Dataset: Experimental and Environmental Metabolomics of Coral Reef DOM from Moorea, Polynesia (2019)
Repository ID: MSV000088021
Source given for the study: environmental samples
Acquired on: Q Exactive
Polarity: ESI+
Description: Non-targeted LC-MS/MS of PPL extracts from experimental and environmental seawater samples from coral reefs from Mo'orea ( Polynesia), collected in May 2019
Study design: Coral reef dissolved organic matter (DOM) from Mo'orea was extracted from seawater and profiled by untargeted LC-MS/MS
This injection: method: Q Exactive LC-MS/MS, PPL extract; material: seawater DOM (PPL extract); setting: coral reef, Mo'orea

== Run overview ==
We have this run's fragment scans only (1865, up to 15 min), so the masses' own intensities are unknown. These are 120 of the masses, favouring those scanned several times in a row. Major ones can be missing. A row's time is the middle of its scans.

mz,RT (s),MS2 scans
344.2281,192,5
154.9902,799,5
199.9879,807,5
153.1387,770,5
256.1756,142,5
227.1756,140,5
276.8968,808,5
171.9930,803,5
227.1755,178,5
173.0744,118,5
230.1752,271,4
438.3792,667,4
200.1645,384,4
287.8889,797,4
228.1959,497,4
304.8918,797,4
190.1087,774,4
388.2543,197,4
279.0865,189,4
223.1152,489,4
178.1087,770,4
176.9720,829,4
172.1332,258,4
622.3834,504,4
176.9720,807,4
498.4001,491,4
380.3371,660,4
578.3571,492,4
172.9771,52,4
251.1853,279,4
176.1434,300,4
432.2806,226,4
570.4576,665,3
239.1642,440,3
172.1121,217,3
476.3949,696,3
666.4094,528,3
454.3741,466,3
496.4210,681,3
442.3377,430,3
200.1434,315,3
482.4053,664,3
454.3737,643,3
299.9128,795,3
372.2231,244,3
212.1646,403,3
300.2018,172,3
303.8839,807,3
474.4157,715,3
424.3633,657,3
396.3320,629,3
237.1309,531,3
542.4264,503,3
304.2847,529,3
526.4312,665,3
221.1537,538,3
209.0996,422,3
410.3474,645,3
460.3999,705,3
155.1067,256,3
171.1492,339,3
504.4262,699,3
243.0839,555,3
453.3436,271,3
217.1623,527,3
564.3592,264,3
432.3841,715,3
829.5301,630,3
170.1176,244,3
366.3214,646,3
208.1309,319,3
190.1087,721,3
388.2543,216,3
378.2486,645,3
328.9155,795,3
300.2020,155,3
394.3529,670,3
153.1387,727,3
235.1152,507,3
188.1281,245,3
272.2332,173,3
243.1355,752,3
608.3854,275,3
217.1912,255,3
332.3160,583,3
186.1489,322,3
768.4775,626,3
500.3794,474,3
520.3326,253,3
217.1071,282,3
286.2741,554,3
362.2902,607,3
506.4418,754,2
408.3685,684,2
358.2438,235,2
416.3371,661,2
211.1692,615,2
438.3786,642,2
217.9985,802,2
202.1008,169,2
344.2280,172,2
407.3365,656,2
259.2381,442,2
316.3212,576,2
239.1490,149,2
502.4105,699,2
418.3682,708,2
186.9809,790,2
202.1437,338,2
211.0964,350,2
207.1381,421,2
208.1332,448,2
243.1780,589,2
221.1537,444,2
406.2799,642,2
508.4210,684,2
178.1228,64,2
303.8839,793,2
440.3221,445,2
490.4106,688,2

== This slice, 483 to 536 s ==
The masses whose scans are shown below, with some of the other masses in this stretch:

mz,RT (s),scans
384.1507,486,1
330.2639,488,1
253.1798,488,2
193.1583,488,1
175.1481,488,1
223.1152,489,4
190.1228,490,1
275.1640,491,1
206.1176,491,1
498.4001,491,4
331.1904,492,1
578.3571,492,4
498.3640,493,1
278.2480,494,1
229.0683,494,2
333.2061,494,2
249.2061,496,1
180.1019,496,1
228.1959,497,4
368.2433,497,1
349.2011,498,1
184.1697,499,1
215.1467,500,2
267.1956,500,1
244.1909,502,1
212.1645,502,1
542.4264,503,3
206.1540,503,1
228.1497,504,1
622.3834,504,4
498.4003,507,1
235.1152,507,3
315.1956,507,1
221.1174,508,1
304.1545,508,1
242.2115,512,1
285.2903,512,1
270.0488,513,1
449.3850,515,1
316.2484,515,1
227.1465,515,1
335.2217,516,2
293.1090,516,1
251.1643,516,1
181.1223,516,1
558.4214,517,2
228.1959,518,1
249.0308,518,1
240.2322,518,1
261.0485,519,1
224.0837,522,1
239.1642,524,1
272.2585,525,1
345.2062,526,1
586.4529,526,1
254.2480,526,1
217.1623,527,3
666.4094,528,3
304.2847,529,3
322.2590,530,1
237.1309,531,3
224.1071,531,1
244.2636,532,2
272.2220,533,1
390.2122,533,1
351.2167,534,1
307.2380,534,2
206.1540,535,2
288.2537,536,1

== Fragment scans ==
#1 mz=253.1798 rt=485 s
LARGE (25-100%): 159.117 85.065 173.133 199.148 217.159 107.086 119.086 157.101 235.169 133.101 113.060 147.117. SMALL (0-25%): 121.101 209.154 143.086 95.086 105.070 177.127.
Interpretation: Composition C15H25O3+; not identified further. Estimated probability 1.00.
Fragment ions:
- 85.065 = C5H9O+
- 95.086 = C7H11+
- 105.070 = C8H9+
- 107.086 = C8H11+
- 113.060 = C6H9O2+
- 119.086 = C9H11+
- 121.101 = C9H13+
- 133.101 = C10H13+
- 147.117 = C11H15+
- 157.101 = C12H13+
- 159.117 = C12H15+
- 173.133 = C13H17+
- 177.127 = C12H17O+
- 199.148 = C15H19+
- 209.154 = C13H21O2+
- 217.159 = C15H21O+
- 235.169 = C15H23O2+

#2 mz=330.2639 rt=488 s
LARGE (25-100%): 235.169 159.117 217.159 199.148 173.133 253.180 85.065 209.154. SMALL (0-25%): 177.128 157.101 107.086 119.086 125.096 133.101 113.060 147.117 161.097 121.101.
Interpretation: Likely formula C18H32O4 ([M+NH4]+, ion C18H36NO4+). Estimated probability 0.89.
Fragment ions:
- 85.065 = C5H9O+
- 107.086 = C8H11+
- 113.060 = C6H9O2+
- 119.086 = C9H11+
- 121.101 = C9H13+
- 125.096 = C8H13O+
- 133.101 = C10H13+
- 147.117 = C11H15+
- 157.101 = C12H13+
- 159.117 = C12H15+
- 161.097 = C11H13O+
- 173.133 = C13H17+
- 177.128 = C12H17O+
- 199.148 = C15H19+
- 217.159 = C15H21O+
- 235.169 = C15H23O2+
- 253.180 = C15H25O3+

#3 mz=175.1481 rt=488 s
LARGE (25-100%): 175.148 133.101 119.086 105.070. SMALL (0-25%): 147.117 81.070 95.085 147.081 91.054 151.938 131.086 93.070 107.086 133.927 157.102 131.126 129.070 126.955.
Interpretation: Composition C13H19+; not identified further. May be an in-source fragment. Estimated probability 1.00.
Fragment ions:
- 81.070 = C6H9+
- 91.054 = C7H7+
- 93.070 = C7H9+
- 95.085 = C7H11+
- 105.070 = C8H9+
- 107.086 = C8H11+
- 119.086 = C9H11+
- 131.086 = C10H11+
- 133.101 = C10H13+
- 147.117 = C11H15+
- 175.148 = C13H19+ precursor

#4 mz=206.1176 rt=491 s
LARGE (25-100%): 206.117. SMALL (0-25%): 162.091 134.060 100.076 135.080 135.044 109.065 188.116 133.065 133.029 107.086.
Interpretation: Composition C12H16NO2+; not identified further. Estimated probability 1.00.
Fragment ions:
- 100.076 = C5H10NO+
- 109.065 = C7H9O+
- 133.029 = C8H5O2+
- 133.065 = C9H9O+
- 134.060 = C8H8NO+
- 135.044 = C8H7O2+
- 135.080 = C9H11O+
- 162.091 = C10H12NO+
- 206.117 = C12H16NO2+ precursor

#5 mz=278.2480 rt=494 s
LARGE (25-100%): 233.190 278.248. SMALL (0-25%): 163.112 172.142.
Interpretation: Composition C18H32NO+; not identified further. Estimated probability 1.00. Likely class: Benzene and substituted derivatives.
Fragment ions:
- 233.190 = C16H25O+
- 278.248 = C18H32NO+ precursor

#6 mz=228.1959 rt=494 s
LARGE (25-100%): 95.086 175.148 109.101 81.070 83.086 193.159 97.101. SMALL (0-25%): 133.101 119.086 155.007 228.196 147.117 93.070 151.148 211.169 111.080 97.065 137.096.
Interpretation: Composition C13H26NO2+; not identified further. Estimated probability 1.00.
Fragment ions:
- 81.070 = C6H9+
- 83.086 = C6H11+
- 93.070 = C7H9+
- 95.086 = C7H11+
- 97.065 = C6H9O+
- 97.101 = C7H13+
- 109.101 = C8H13+
- 111.080 = C7H11O+
- 119.086 = C9H11+
- 133.101 = C10H13+
- 147.117 = C11H15+
- 151.148 = C11H19+
- 175.148 = C13H19+
- 193.159 = C13H21O+
- 211.169 = C13H23O2+
- 228.196 = C13H26NO2+ precursor

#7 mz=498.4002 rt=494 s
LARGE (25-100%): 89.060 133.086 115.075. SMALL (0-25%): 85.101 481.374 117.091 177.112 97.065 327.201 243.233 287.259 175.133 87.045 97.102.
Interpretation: Tentatively CCCCCCCCCCCOCCOCCOCCOCCOCCOCCOCCO or a related isomer (C25H52O8, [M+NH4]+). Estimated probability 0.51. Likely class: Organooxygen compounds.
Fragment ions:
- 85.101 = C6H13+
- 89.060 = C4H9O2+
- 97.065 = C6H9O+
- 115.075 = C6H11O2+
- 117.091 = C6H13O2+
- 133.086 = C6H13O3+
- 175.133 = C9H19O3+
- 177.112 = C8H17O4+
- 327.201 = C14H31O8+
- 481.374 = C25H53O8+
Chance of each structure for C25H52O8 [M+NH4]+:
- CCCCCCCCCCCOCCOCCOCCOCCOCCOCCOCCO: 0.33
- not listed: 0.67

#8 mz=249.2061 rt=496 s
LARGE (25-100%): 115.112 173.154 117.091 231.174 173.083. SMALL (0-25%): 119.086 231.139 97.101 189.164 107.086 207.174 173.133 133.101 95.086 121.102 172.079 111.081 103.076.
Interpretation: Likely formula C13H28O4 ([M+H]+, ion C13H29O4+). Estimated probability 0.91.
Fragment ions:
- 95.086 = C7H11+
- 97.101 = C7H13+
- 103.076 = C5H11O2+
- 107.086 = C8H11+
- 111.081 = C7H11O+
- 115.112 = C7H15O+
- 117.091 = C6H13O2+
- 119.086 = C9H11+
- 121.102 = C9H13+
- 133.101 = C10H13+
- 173.154 = C10H21O2+

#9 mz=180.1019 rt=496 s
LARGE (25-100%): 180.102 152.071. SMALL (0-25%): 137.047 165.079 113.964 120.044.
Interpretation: Tentatively ethyl 4-(methylamino)benzoate, CCOC(=O)c1ccc(NC)cc1 (C10H13NO2, [M+H]+). Estimated probability 0.54.
Fragment ions:
- 120.044 = C7H6NO+
- 137.047 = C7H7NO2+•
- 152.071 = C8H10NO2+
- 165.079 = C9H11NO2+•
- 180.102 = C10H14NO2+ precursor
Chance of each structure for C10H13NO2 [M+H]+:
- ethyl 4-(methylamino)benzoate, CCOC(=O)c1ccc(NC)cc1: 0.54
- not listed: 0.46

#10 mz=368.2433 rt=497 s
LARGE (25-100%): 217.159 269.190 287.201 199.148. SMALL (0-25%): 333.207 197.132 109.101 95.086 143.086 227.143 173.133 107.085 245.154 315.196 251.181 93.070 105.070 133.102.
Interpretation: Formula only (level 4): ion C20H34NO5+; adduct uncertain.
Fragment ions:
- 95.086 = C7H11+
- 107.085 = C8H11+
- 109.101 = C8H13+
- 143.086 = C11H11+
- 173.133 = C13H17+
- 197.132 = C15H17+
- 199.148 = C15H19+
- 217.159 = C15H21O+
- 269.190 = C19H25O+
- 287.201 = C19H27O2+
- 315.196 = C20H27O3+
- 333.207 = C20H29O4+

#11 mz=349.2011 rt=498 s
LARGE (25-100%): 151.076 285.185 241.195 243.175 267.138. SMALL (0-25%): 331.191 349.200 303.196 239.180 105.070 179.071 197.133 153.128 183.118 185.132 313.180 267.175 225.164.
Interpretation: Likely formula C20H28O5 ([M+H]+, ion C20H29O5+). Estimated probability 0.94.
Fragment ions:
- 105.070 = C8H9+
- 151.076 = C9H11O2+
- 153.128 = C10H17O+
- 179.071 = C10H11O3+
- 183.118 = C14H15+
- 185.132 = C14H17+
- 197.133 = C15H17+
- 225.164 = C17H21+
- 239.180 = C18H23+
- 241.195 = C18H25+
- 243.175 = C17H23O+
- 267.138 = C18H19O2+
- 267.175 = C19H23O+
- 285.185 = C19H25O2+
- 303.196 = C19H27O3+
- 313.180 = C20H25O3+
- 331.191 = C20H27O4+
- 349.200 = C20H29O5+ precursor

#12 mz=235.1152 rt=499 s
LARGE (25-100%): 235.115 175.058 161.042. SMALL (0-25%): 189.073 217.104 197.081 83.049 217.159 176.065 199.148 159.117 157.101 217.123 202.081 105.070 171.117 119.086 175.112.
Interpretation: Composition C14H19OS+; not identified further. Estimated probability 0.93.
Fragment ions:
- 83.049 = C5H7O+
- 105.070 = C8H9+
- 119.086 = C9H11+
- 157.101 = C12H13+
- 159.117 = C12H15+
- 161.042 = C10H9S+
- 171.117 = C13H15+
- 175.058 = C11H11S+
- 175.112 = C12H15O+
- 176.065 = C11H12S+•
- 189.073 = C12H13S+
- 217.104 = C14H17S+
- 235.115 = C14H19OS+ precursor

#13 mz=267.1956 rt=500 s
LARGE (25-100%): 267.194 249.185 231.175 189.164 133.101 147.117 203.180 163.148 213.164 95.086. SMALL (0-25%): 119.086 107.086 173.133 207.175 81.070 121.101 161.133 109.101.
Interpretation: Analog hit: 12,15-dihydroxy-7-methyl-8-oxabicyclo[11.3.0]hexadeca-2,10-dien-9-one | CC1CCCC=CC2CC(O)CC2C(O)C=CC(=O)O1 | [M+H-H2O]+ | delta +4.0313 | +H4. Ion formula C16H27O3+. The formula is firmer than the structure.
Fragment ions:
- 81.070 = C6H9+
- 95.086 = C7H11+
- 107.086 = C8H11+
- 109.101 = C8H13+
- 119.086 = C9H11+
- 121.101 = C9H13+
- 133.101 = C10H13+
- 147.117 = C11H15+
- 161.133 = C12H17+
- 163.148 = C12H19+
- 173.133 = C13H17+
- 189.164 = C14H21+
- 203.180 = C15H23+
- 207.175 = C14H23O+
- 213.164 = C16H21+
- 231.175 = C16H23O+
- 249.185 = C16H25O2+
- 267.194 = C16H27O3+ precursor

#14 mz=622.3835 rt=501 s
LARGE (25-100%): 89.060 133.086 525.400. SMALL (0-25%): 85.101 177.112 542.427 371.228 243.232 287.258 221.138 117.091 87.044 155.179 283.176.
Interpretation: Likely formula C27H56O12S ([M+NH4]+, ion C27H60NO12S+). Estimated probability 0.89.
Fragment ions:
- 85.101 = C6H13+
- 87.044 = C4H7O2+
- 89.060 = C4H9O2+
- 117.091 = C6H13O2+
- 133.086 = C6H13O3+
- 177.112 = C8H17O4+
- 221.138 = C10H21O5+
- 243.232 = C15H31O2+
- 287.258 = C17H35O3+
- 371.228 = C16H35O9+
- 525.400 = C27H57O9+
Chance of each structure for C27H56O12S [M+NH4]+:
- CCCCCCCCCCCOCCOCCOCCOCCOCCOCCOCCOCCOS(=O)(=O)O (in silico): 0.16
- not listed: 0.84

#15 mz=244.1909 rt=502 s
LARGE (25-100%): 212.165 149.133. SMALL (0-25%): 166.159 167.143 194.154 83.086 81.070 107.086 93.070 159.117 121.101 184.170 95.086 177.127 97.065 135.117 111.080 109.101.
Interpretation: Likely formula C13H25NO3 ([M+H]+, ion C13H26NO3+). Estimated probability 1.00. Likely class: Fatty Acyls.
Fragment ions:
- 81.070 = C6H9+
- 83.086 = C6H11+
- 93.070 = C7H9+
- 95.086 = C7H11+
- 97.065 = C6H9O+
- 107.086 = C8H11+
- 121.101 = C9H13+
- 135.117 = C10H15+
- 149.133 = C11H17+
- 159.117 = C12H15+
- 166.159 = C11H20N+
- 167.143 = C11H19O+
- 177.127 = C12H17O+
- 184.170 = C11H22NO+
- 194.154 = C12H20NO+
- 212.165 = C12H22NO2+

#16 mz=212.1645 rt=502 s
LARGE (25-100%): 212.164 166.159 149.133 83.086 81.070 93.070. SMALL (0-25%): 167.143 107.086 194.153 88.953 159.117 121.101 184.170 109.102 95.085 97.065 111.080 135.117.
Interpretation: Composition C12H22NO2+; not identified further. Estimated probability 1.00.
Fragment ions:
- 81.070 = C6H9+
- 83.086 = C6H11+
- 93.070 = C7H9+
- 95.085 = C7H11+
- 97.065 = C6H9O+
- 107.086 = C8H11+
- 109.102 = C8H13+
- 111.080 = C7H11O+
- 121.101 = C9H13+
- 135.117 = C10H15+
- 149.133 = C11H17+
- 159.117 = C12H15+
- 166.159 = C11H20N+
- 167.143 = C11H19O+
- 184.170 = C11H22NO+
- 194.153 = C12H20NO+
- 212.164 = C12H22NO2+ precursor

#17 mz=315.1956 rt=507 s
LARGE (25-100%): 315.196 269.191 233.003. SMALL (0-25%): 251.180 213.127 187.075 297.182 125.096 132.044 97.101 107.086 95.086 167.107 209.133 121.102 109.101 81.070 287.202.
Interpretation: Composition C20H27O3+; not identified further. Estimated probability 0.99.
Fragment ions:
- 81.070 = C6H9+
- 95.086 = C7H11+
- 97.101 = C7H13+
- 107.086 = C8H11+
- 109.101 = C8H13+
- 121.102 = C9H13+
- 125.096 = C8H13O+
- 167.107 = C10H15O2+
- 187.075 = C12H11O2+
- 209.133 = C16H17+
- 213.127 = C15H17O+
- 251.180 = C19H23+
- 269.191 = C19H25O+
- 287.202 = C19H27O2+
- 315.196 = C20H27O3+ precursor

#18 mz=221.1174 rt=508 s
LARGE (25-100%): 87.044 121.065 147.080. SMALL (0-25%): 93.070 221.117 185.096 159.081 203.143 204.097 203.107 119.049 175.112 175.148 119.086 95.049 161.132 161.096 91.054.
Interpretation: Composition C13H17O3+; not identified further. Estimated probability 0.99.
Fragment ions:
- 87.044 = C4H7O2+
- 91.054 = C7H7+
- 93.070 = C7H9+
- 95.049 = C6H7O+
- 119.049 = C8H7O+
- 119.086 = C9H11+
- 121.065 = C8H9O+
- 147.080 = C10H11O+
- 159.081 = C11H11O+
- 161.096 = C11H13O+
- 175.112 = C12H15O+
- 185.096 = C13H13O+
- 203.107 = C13H15O2+
- 221.117 = C13H17O3+ precursor

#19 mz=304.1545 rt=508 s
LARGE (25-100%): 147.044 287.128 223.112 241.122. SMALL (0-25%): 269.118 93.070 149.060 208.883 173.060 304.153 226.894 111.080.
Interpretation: Likely formula C17H18O4 ([M+NH4]+, ion C17H22NO4+). Estimated probability 0.94.
Fragment ions:
- 93.070 = C7H9+
- 147.044 = C9H7O2+
- 149.060 = C9H9O2+
- 173.060 = C11H9O2+
- 223.112 = C16H15O+
- 241.122 = C16H17O2+
- 269.118 = C17H17O3+
- 287.128 = C17H19O4+
- 304.153 = C17H22NO4+ precursor

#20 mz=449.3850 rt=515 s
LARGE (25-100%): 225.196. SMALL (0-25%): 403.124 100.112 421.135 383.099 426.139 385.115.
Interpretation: [2M+H]+ of C13H24N2O, probably Dicyclohexylurea, O=C(NC1CCCCC1)NC1CCCCC1. Estimated probability 0.85. Likely class: Organic carbonic acids and derivatives. This ion alone may not settle the call.
Fragment ions:
- 100.112 = C6H14N+ (*NC1CCCCC1)
- 225.196 = C13H25N2O+

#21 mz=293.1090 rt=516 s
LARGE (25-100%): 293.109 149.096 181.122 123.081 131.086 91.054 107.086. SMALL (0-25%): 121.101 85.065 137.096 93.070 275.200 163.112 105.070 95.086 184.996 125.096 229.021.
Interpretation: By mass alone: 137.096 C9H13O+, 125.096 C8H13O+, 123.081 C8H11O+, 107.086 C8H11+, 95.086 C7H11+, 93.070 C7H9+, 91.054 C7H7+, 85.065 C5H9O+. Often a marker: 91.054 (benzyl or tropylium); isomers are possible. No formula scored well. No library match.

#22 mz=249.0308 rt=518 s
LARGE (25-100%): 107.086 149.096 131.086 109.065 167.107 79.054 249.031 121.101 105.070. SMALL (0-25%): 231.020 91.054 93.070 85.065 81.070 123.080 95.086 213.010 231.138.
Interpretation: Neutral losses: H2O to 231.020. By mass alone: 105.070 C8H9+, 91.054 C7H7+, 79.054 C6H7+. No formula scored well. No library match.

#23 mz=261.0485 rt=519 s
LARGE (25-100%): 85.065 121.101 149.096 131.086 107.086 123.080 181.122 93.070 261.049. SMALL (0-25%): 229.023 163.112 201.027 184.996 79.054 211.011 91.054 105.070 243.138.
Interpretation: Ion formula probably C11H18BrO2+. Estimated probability 0.72.
Fragment ions:
- 79.054 = C6H7+
- 85.065 = C5H9O+
- 91.054 = C7H7+
- 93.070 = C7H9+
- 105.070 = C8H9+
- 107.086 = C8H11+
- 121.101 = C9H13+
- 123.080 = C8H11O+
- 131.086 = C10H11+
- 149.096 = C10H13O+
- 163.112 = C11H15O+
- 181.122 = C11H17O2+
- 184.996 = C8H10Br+
- 201.027 = C9H14Br+
- 211.011 = C10H12Br+
- 229.023 = C10H14BrO+
- 261.049 = C11H18BrO2+ precursor
Chance of each structure for C11H17BrO2 [M+H]+:
- CC12CCC(Br)C(C)(C)C1CC(=O)O2: 0.04
- COC(C)(CBr)C1CC=C(C)C(=O)C1: 0.04
- methyl 4-(bromomethyl)bicyclo[2.2.2]octane-1-carboxylate, COC(=O)C12CCC(CBr)(CC1)CC2: 0.04
- not listed: 0.88

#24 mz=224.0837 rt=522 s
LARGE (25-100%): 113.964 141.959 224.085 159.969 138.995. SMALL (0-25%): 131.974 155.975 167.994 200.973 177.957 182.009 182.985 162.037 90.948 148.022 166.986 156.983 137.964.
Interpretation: Likely iron adduct ion: FeC9H21ONa+. Estimated probability 0.90.

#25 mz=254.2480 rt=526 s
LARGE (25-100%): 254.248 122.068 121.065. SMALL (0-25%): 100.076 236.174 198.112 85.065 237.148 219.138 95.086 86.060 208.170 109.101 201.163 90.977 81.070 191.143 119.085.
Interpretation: Ion formula probably C16H32NO+. This ion alone may not settle the call.

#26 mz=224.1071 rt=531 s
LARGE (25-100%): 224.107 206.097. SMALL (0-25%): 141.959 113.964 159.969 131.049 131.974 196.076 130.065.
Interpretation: Likely formula C15H13NO ([M+H]+, ion C15H14NO+). Estimated probability 0.75.
Fragment ions:
- 131.049 = C9H7O+
- 196.076 = C13H10NO+
- 206.097 = C15H12N+
- 224.107 = C15H14NO+ precursor

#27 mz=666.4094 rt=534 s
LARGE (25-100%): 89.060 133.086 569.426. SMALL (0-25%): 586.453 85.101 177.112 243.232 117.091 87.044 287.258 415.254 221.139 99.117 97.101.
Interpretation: Likely formula C29H60O13S ([M+NH4]+, ion C29H64NO13S+). Estimated probability 0.80.
Fragment ions:
- 85.101 = C6H13+
- 87.044 = C4H7O2+
- 89.060 = C4H9O2+
- 117.091 = C6H13O2+
- 133.086 = C6H13O3+
- 177.112 = C8H17O4+
- 221.139 = C10H21O5+
- 243.232 = C15H31O2+
- 287.258 = C17H35O3+
- 415.254 = C18H39O10+
- 569.426 = C29H61O10+
Chance of each structure for C29H60O13S [M+NH4]+:
- CCCCCCCCCCCOCCOCCOCCOCCOCCOCCOCCOCCOCCOS(=O)(=O)O (in silico): 0.15
- not listed: 0.85

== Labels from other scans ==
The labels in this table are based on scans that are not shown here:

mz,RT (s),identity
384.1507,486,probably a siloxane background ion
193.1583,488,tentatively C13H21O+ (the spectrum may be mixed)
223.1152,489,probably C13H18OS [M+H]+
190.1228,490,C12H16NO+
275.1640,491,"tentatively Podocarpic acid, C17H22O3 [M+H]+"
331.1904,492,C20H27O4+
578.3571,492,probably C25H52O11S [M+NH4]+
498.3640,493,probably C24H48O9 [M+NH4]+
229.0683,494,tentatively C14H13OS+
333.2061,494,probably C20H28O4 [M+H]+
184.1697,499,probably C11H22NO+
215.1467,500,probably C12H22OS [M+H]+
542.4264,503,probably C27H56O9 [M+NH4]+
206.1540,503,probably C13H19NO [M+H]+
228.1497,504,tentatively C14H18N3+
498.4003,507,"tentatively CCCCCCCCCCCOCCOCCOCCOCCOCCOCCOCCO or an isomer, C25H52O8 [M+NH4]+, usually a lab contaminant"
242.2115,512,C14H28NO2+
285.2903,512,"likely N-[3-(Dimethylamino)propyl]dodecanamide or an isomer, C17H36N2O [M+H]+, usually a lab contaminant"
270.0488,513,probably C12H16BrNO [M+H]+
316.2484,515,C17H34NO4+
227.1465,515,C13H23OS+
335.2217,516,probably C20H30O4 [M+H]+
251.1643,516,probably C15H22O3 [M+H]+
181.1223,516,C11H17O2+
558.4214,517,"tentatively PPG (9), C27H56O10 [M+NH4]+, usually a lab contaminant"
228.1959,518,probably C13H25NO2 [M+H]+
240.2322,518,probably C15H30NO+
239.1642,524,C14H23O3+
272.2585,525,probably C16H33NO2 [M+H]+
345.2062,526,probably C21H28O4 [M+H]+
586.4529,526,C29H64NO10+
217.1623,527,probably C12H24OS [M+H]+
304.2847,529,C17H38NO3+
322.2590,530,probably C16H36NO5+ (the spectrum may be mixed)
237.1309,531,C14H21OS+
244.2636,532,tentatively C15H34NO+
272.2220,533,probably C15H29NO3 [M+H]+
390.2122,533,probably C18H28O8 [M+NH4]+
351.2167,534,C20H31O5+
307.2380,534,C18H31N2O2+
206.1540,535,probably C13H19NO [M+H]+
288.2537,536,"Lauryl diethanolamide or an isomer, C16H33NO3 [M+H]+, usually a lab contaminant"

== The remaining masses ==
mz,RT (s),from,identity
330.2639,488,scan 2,probably C18H32O4 [M+NH4]+
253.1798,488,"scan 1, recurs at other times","C15H25O3+ (perhaps background, or a peak's tail)"
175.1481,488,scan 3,C13H19+
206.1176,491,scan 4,C12H16NO2+
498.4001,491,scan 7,"tentatively CCCCCCCCCCCOCCOCCOCCOCCOCCOCCOCCO or an isomer, C25H52O8 [M+NH4]+, usually a lab contaminant"
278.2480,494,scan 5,C18H32NO+
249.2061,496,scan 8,probably C13H28O4 [M+H]+
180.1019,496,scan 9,"tentatively ethyl 4-(methylamino)benzoate, C10H13NO2 [M+H]+"
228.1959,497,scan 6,C13H26NO2+
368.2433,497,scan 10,C20H34NO5+
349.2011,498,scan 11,probably C20H28O5 [M+H]+
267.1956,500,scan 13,C16H27O3+
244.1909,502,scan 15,probably C13H25NO3 [M+H]+
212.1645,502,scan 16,C12H22NO2+
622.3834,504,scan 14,probably C27H56O12S [M+NH4]+
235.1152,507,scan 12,C14H19OS+
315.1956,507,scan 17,C20H27O3+
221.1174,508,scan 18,C13H17O3+
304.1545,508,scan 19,probably C17H18O4 [M+NH4]+
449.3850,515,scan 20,"likely Dicyclohexylurea, C13H24N2O [2M+H]+, usually a lab contaminant"
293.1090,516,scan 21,no label
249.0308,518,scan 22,no label
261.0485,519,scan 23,tentatively C11H18BrO2+
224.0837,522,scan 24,probably an iron adduct ion
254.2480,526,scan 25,tentatively C16H32NO+
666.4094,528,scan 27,probably C29H60O13S [M+NH4]+
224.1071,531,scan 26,probably C15H13NO [M+H]+